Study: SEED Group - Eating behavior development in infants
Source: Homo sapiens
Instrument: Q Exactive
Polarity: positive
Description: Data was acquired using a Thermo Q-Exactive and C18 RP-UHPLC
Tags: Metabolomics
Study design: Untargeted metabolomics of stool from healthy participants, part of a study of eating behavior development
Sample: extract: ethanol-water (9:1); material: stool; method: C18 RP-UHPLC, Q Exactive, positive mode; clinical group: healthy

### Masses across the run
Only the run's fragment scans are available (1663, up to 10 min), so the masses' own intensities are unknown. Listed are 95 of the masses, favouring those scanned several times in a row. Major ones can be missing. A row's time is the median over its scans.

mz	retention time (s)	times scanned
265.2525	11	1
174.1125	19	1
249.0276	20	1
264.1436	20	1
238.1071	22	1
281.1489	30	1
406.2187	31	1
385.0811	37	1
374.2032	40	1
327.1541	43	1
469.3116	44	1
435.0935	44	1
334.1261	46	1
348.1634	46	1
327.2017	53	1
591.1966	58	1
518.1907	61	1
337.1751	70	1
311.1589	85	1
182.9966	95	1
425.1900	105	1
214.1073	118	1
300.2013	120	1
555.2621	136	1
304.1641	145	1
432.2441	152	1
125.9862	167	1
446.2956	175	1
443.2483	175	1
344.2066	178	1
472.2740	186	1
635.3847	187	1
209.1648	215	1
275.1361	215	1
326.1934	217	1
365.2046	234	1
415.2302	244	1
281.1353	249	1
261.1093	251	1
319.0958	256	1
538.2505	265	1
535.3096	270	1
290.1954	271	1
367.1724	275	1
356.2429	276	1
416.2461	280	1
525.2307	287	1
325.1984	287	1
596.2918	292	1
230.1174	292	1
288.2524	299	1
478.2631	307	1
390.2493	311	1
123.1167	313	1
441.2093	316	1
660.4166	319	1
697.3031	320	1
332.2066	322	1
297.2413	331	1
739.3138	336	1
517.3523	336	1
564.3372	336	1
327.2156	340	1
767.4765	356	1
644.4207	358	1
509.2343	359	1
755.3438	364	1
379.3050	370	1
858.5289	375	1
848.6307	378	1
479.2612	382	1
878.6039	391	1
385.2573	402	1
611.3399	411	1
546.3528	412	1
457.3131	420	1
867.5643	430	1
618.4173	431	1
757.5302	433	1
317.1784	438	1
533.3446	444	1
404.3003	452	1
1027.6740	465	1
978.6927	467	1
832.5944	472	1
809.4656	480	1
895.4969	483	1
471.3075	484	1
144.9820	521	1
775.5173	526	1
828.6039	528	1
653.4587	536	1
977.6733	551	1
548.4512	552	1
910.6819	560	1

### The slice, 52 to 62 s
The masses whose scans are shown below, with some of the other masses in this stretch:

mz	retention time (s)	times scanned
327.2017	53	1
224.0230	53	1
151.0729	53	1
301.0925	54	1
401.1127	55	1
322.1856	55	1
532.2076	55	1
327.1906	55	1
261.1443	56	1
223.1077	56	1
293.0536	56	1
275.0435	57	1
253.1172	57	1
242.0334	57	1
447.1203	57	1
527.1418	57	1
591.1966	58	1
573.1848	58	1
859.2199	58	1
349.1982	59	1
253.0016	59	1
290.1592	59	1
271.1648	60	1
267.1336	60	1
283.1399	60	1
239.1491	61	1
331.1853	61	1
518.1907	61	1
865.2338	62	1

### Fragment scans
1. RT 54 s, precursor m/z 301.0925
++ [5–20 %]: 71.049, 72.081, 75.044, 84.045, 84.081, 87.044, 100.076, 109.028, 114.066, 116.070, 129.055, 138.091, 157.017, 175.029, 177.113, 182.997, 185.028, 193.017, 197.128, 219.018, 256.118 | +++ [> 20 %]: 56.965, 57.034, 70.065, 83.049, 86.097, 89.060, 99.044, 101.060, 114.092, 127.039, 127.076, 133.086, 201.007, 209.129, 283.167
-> Low-mass fragments fit 138.091 C8H12NO+, 129.055 C6H9O3+, 127.076 C7H11O2+, 127.039 C6H7O3+, 116.070 C5H10NO2+, 114.092 C6H12NO+, 114.066 C4H8N3O+, 109.028 C6H5O2+, 101.060 C5H9O2+, 100.076 C5H10NO+, 99.044 C5H7O2+, 89.060 C4H9O2+, 87.044 C4H7O2+, 86.097 C5H12N+, 84.081 C5H10N+, 84.045 C4H6NO+, 83.049 C5H7O+, 75.044 C3H7O2+, 72.081 C4H10N+, 71.049 C4H7O+, 70.065 C4H8N+, 57.034 C3H5O+. Ranked ion formulas (unconfirmed): C14H13N4O4+ 0.26.

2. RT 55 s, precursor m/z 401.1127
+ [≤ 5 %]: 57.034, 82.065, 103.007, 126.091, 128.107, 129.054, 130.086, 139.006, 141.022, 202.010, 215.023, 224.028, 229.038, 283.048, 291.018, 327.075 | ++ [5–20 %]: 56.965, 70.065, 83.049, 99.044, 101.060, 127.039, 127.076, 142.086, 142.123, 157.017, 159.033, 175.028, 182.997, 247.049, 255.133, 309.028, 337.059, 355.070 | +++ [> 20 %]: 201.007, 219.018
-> Low-mass fragments fit 142.123 C8H16NO+, 142.086 C7H12NO2+, 127.076 C7H11O2+, 127.039 C6H7O3+, 101.060 C5H9O2+, 99.044 C5H7O2+, 83.049 C5H7O+, 70.065 C4H8N+. Ranked ion formulas (unconfirmed): C15H21N4O7S+ 0.12.

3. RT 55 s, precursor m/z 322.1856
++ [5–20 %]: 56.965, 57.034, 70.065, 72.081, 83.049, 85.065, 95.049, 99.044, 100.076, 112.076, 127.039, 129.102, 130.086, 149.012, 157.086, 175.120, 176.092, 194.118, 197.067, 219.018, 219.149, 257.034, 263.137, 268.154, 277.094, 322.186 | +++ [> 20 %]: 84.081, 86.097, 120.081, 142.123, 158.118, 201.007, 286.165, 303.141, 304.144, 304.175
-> Neutral losses: H2O to 304.175, 2 H2O to 286.165, 3 H2O to 268.154, C6H12O6 to 142.123. Low-mass fragments fit 158.118 C8H16NO2+, 157.086 C8H13O3+, 142.123 C8H16NO+, 130.086 C6H12NO2+, 129.102 C6H13N2O+, 120.081 C8H10N+, 112.076 C6H10NO+, 100.076 C5H10NO+, 99.044 C5H7O2+, 95.049 C6H7O+, 86.097 C5H12N+, 85.065 C5H9O+, 84.081 C5H10N+, 83.049 C5H7O+, 72.081 C4H10N+, 70.065 C4H8N+, 57.034 C3H5O+.

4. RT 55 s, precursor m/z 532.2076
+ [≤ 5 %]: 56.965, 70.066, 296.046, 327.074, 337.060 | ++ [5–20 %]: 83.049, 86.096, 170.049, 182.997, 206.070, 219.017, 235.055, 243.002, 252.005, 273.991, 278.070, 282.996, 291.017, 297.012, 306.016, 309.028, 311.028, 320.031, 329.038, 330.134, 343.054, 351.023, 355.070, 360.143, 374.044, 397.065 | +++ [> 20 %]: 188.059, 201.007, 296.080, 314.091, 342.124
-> Low-mass fragments fit 86.096 C5H12N+, 83.049 C5H7O+.

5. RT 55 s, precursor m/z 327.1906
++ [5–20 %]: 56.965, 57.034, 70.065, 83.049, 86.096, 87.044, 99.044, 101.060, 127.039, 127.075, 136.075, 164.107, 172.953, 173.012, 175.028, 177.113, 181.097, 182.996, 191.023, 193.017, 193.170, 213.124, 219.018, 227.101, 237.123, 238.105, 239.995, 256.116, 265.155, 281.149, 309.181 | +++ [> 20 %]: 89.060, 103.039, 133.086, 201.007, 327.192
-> Best ion formula, uncertain: C16H27N2O5+. This ion alone may not settle the call. Confidence 0.66.
Peaks: 57.034: C3H5O+; 70.065: C4H8N+; 83.049: C5H7O+; 86.096: C5H12N+; 87.044: C4H7O2+; 89.060: C4H9O2+; 99.044: C5H7O2+; 101.060: C5H9O2+; 103.039: C4H7O3+; 127.039: C6H7O3+; 127.075: C7H11O2+; 136.075: C8H10NO+; 164.107: C10H14NO+; 177.113: C8H17O4+; 181.097: C9H13N2O2+; 193.170: C12H21N2+; 213.124: C10H17N2O3+; 237.123: C12H17N2O3+ (loss of C4H10O2); 265.155: C14H21N2O3+ (loss of C2H6O2); 281.149: C14H21N2O4+ (loss of C2H6O); 309.181: C16H25N2O4+ (loss of H2O); 327.192: precursor

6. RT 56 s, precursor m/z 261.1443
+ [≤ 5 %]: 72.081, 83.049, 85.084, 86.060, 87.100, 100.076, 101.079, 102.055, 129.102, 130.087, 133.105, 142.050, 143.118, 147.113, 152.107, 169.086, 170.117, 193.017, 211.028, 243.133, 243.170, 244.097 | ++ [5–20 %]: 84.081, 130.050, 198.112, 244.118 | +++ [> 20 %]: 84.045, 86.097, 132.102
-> [M+H]+, C11H20N2O5, CC(C)CC(N=C(O)CCC(N)C(=O)O)C(=O)O, gamma-Glutamylleucine [level 2] Isomers are not excluded.
Peaks: 84.045: C4H6NO+; 86.060: C4H8NO+; 86.097: C5H12N+; 102.055: C4H8NO2+; 130.050: C5H8NO3+; 132.102: C6H14NO2+; 142.050: C6H8NO3+; 152.107: C9H14NO+; 169.086: C9H13O3+ (loss of C2H8N2O2); 170.117: C9H16NO2+ (loss of C2H5NO3); 198.112: C10H16NO3+ (loss of CH5NO2); 243.133: C11H19N2O4+ (loss of H2O); 244.118: C11H18NO5+ (loss of NH3)

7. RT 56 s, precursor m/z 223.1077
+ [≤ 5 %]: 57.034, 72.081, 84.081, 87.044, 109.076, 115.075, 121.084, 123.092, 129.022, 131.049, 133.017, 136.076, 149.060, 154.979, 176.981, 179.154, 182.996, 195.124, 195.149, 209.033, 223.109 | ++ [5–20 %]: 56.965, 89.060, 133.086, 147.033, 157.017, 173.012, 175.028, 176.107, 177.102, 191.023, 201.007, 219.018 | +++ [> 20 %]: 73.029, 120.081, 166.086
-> Tentatively Glycyl-phenylalanine, NCC(=O)NC(Cc1ccccc1)C(=O)O or a related isomer (C11H14N2O3, [M+H]+). Confidence 0.58.
Peaks: 73.029: C3H5O2+; 120.081: C8H10N+; 166.086: C9H12NO2+ (loss of C2H3NO); 177.102: C10H13N2O+ (loss of CH2O2); 223.109: precursor

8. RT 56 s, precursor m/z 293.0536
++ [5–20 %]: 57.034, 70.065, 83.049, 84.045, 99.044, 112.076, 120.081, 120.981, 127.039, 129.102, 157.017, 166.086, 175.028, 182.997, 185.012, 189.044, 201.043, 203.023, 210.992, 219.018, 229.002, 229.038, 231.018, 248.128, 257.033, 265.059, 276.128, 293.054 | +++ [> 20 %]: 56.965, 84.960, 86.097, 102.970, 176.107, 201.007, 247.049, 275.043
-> Probably not a sample metabolite as such: calcium adduct ion, CaC9H17O8+. Confidence 0.59.

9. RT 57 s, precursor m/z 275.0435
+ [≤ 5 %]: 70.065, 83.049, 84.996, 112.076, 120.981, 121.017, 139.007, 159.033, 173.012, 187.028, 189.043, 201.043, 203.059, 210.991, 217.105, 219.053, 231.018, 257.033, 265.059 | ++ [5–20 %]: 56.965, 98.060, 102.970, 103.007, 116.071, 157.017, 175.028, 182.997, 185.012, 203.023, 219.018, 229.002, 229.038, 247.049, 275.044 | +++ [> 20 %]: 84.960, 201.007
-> Probably not a sample metabolite as such: calcium adduct ion, CaC9H15O7+. Confidence 0.76.

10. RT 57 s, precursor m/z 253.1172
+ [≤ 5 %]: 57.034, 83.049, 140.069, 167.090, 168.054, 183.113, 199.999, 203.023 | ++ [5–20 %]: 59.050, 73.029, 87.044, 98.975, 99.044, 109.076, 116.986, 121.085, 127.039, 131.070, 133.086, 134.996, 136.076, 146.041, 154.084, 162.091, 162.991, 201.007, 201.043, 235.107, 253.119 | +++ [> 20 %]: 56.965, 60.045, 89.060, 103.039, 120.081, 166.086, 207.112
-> Likely Ser-phe, NC(CO)C(=O)NC(Cc1ccccc1)C(=O)O or a close isomer (C12H16N2O4, [M+H]+). Confidence 0.75.
Peaks: 57.034: C3H5O+; 59.050: C3H7O+; 60.045: C2H6NO+; 73.029: C3H5O2+; 83.049: C5H7O+; 87.044: C4H7O2+; 89.060: C4H9O2+; 99.044: C5H7O2+; 103.039: C4H7O3+; 109.076: C6H9N2+; 120.081: C8H10N+; 127.039: C6H7O3+; 131.070: C6H11O3+; 136.076: C8H10NO+; 162.091: C10H12NO+ (loss of C2H5NO3); 166.086: C9H12NO2+ (loss of C3H5NO2); 183.113: C9H15N2O2+ (loss of C3H2O2); 207.112: C11H15N2O2+ (loss of CH2O2); 235.107: C12H15N2O3+ (loss of H2O); 253.119: precursor

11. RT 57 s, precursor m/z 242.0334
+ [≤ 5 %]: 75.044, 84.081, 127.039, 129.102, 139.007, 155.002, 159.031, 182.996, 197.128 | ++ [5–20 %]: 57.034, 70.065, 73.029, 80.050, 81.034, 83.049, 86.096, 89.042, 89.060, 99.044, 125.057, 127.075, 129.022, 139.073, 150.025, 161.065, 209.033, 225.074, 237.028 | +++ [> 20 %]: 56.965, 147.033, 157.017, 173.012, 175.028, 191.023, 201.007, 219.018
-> Low-mass fragments fit 99.044 C5H7O2+, 89.060 C4H9O2+, 86.096 C5H12N+, 83.049 C5H7O+, 81.034 C5H5O+, 80.050 C5H6N+, 73.029 C3H5O2+, 70.065 C4H8N+, 57.034 C3H5O+.

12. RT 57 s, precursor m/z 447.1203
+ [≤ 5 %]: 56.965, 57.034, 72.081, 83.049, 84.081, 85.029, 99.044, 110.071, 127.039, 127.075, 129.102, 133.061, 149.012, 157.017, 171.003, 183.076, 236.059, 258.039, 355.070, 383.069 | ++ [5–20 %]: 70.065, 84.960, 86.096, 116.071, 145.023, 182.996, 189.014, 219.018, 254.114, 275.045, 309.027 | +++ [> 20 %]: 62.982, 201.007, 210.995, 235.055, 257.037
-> Low-mass fragments fit 116.071 C5H10NO2+, 86.096 C5H12N+, 70.065 C4H8N+.

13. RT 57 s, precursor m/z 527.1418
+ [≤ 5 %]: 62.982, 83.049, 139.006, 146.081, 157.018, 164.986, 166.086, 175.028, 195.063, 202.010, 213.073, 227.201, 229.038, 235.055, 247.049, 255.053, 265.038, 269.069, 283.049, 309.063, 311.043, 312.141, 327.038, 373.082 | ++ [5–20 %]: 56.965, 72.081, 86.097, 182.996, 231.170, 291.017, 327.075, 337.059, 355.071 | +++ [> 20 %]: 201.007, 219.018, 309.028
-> Low-mass fragments fit 86.097 C5H12N+, 72.081 C4H10N+.

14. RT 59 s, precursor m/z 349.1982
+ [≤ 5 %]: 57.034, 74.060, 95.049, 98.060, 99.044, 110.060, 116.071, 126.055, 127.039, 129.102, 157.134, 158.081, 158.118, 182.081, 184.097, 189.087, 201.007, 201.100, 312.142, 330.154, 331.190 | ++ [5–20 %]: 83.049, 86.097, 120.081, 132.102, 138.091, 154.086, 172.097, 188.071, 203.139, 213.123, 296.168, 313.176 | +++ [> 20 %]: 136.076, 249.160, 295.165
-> Best ion formula, uncertain: C15H29N2O7+. This ion alone may not settle the call. Confidence 0.52.
Peaks: 74.060: C3H8NO+; 83.049: C5H7O+; 86.097: C5H12N+; 98.060: C5H8NO+; 120.081: C8H10N+; 132.102: C6H14NO2+; 136.076: C8H10NO+; 138.091: C8H12NO+; 154.086: C8H12NO2+; 157.134: C8H17N2O+; 158.081: C7H12NO3+; 172.097: C8H14NO3+; 188.071: C11H10NO2+; 203.139: C9H19N2O3+; 213.123: C10H17N2O3+; 249.160: C14H21N2O2+; 295.165: C15H23N2O4+ (loss of 3 H2O); 313.176: C15H25N2O5+ (loss of 2 H2O)

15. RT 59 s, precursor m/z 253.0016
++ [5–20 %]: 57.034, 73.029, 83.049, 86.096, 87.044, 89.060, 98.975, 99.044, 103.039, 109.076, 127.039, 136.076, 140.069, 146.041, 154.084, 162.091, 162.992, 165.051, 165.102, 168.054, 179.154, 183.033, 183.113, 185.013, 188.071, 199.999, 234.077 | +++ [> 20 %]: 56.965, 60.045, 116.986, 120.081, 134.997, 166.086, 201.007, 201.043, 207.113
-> Low-mass fragments fit 127.039 C6H7O3+, 103.039 C4H7O3+, 99.044 C5H7O2+, 87.044 C4H7O2+, 83.049 C5H7O+, 73.029 C3H5O2+, 57.034 C3H5O+.

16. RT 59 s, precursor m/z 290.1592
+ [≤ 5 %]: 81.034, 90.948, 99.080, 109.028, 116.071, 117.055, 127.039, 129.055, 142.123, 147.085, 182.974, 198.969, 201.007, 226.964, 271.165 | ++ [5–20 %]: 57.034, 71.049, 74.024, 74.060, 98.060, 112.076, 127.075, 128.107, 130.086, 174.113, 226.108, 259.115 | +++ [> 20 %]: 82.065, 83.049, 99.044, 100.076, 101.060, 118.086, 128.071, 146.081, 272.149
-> Ion C13H24NO6+, likely [M+H]+ of C13H23NO6; structure open. Confidence 0.85.
Peaks: 57.034: C3H5O+; 71.049: C4H7O+; 74.024: C2H4NO2+; 74.060: C3H8NO+; 82.065: C5H8N+; 83.049: C5H7O+; 98.060: C5H8NO+; 99.044: C5H7O2+; 100.076: C5H10NO+; 101.060: C5H9O2+; 112.076: C6H10NO+; 117.055: C5H9O3+; 118.086: C5H12NO2+; 127.075: C7H11O2+; 128.071: C6H10NO2+; 128.107: C7H14NO+; 130.086: C6H12NO2+; 146.081: C6H12NO3+; 174.113: C8H16NO3+; 226.108: C11H16NO4+; 272.149: C13H22NO5+ (loss of H2O)

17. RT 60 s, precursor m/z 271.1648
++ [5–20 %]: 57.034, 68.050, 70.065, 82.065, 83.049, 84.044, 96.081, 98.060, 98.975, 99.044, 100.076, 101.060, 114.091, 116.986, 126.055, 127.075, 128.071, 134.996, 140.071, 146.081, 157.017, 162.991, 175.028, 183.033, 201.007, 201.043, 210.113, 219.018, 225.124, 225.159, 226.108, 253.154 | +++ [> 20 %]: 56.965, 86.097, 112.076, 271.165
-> Ion C13H23N2O4+, likely [M+H]+ of C13H22N2O4; structure open. Confidence 0.77.
Peaks: 57.034: C3H5O+; 68.050: C4H6N+; 70.065: C4H8N+; 82.065: C5H8N+; 83.049: C5H7O+; 84.044: C4H6NO+; 86.097: C5H12N+; 96.081: C6H10N+; 98.060: C5H8NO+; 99.044: C5H7O2+; 100.076: C5H10NO+; 101.060: C5H9O2+; 112.076: C6H10NO+; 114.091: C6H12NO+; 126.055: C6H8NO2+; 127.075: C7H11O2+; 128.071: C6H10NO2+; 140.071: C7H10NO2+; 146.081: C6H12NO3+; 210.113: C11H16NO3+ (loss of C2H7NO); 225.124: C11H17N2O3+ (loss of C2H6O); 225.159: C12H21N2O2+ (loss of CH2O2); 226.108: C11H16NO4+ (loss of C2H7N); 253.154: C13H21N2O3+ (loss of H2O); 271.165: precursor

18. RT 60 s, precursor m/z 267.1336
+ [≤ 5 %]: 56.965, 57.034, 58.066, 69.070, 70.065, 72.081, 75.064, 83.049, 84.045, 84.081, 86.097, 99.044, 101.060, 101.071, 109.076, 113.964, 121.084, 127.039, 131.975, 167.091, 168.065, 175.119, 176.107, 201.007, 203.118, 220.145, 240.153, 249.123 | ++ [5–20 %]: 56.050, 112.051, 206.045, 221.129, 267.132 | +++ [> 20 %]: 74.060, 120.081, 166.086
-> Level 2: H-Thr-Phe-OH | C13H18N2O4 | [M+H]+ | CC(O)C(N)C(=O)NC(Cc1ccccc1)C(=O)O Stereochemistry is not determined.
Peaks: 56.050: C3H6N+; 57.034: C3H5O+; 58.066: C3H8N+; 70.065: C4H8N+; 72.081: C4H10N+; 74.060: C3H8NO+; 84.045: C4H6NO+; 84.081: C5H10N+; 86.097: C5H12N+; 101.071: C4H9N2O+; 120.081: C8H10N+ phenylalanine immonium; 166.086: C9H12NO2+; 176.107: C11H14NO+ (loss of C2H5NO3); 203.118: C12H15N2O+ (loss of CH2O2 + H2O); 221.129: C12H17N2O2+ (loss of CH2O2); 249.123: C13H17N2O3+ (loss of H2O); 267.132: precursor

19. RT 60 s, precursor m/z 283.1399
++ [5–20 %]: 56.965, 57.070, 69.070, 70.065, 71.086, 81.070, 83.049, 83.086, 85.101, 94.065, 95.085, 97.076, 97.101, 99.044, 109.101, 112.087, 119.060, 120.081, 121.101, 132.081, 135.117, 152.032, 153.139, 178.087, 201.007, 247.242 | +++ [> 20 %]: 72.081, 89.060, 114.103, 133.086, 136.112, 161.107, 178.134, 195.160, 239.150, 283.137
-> Best ion formula, uncertain: C12H19N4O4+. This ion alone may not settle the call. Confidence 0.51.
Peaks: 57.070: C4H9+; 69.070: C5H9+; 70.065: C4H8N+; 71.086: C5H11+; 72.081: C4H10N+; 81.070: C6H9+; 83.049: C5H7O+; 83.086: C6H11+; 85.101: C6H13+; 89.060: C4H9O2+; 94.065: C6H8N+; 95.085: C7H11+; 97.076: C5H9N2+; 97.101: C7H13+; 99.044: C5H7O2+; 109.101: C8H13+; 112.087: C5H10N3+; 114.103: C5H12N3+; 119.060: C7H7N2+; 120.081: C8H10N+; 121.101: C9H13+; 132.081: C9H10N+; 135.117: C10H15+; 136.112: C9H14N+; 153.139: C9H17N2+; 161.107: C10H13N2+; 178.087: C10H12NO2+; 178.134: C10H16N3+; 195.160: C10H19N4+ (loss of C2O4); 239.150: C11H19N4O2+ (loss of CO2); 283.137: precursor

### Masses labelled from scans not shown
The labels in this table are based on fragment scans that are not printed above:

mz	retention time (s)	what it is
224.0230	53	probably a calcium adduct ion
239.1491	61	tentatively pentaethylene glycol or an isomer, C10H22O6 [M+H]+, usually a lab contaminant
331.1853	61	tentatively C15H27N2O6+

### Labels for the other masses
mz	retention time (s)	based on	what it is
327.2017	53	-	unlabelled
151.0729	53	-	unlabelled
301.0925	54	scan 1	unlabelled
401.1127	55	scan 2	unlabelled
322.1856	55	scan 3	unlabelled
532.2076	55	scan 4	unlabelled
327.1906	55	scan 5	tentatively C16H27N2O5+
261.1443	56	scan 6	putatively gamma-Glutamylleucine or an isomer, C11H20N2O5 [M+H]+
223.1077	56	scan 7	tentatively Glycyl-phenylalanine or an isomer, C11H14N2O3 [M+H]+
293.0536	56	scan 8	probably a calcium adduct ion
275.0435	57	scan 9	probably a calcium adduct ion
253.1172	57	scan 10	likely Ser-phe or an isomer, C12H16N2O4 [M+H]+
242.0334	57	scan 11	unlabelled
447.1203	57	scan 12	unlabelled
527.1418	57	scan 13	unlabelled
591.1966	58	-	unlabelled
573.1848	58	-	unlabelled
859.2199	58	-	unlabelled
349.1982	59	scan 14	tentatively C15H29N2O7+
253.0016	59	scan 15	unlabelled
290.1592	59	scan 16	probably C13H23NO6 [M+H]+
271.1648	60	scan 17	probably C13H22N2O4 [M+H]+
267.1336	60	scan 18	putatively H-Thr-Phe-OH, C13H18N2O4 [M+H]+
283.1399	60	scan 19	tentatively C12H19N4O4+
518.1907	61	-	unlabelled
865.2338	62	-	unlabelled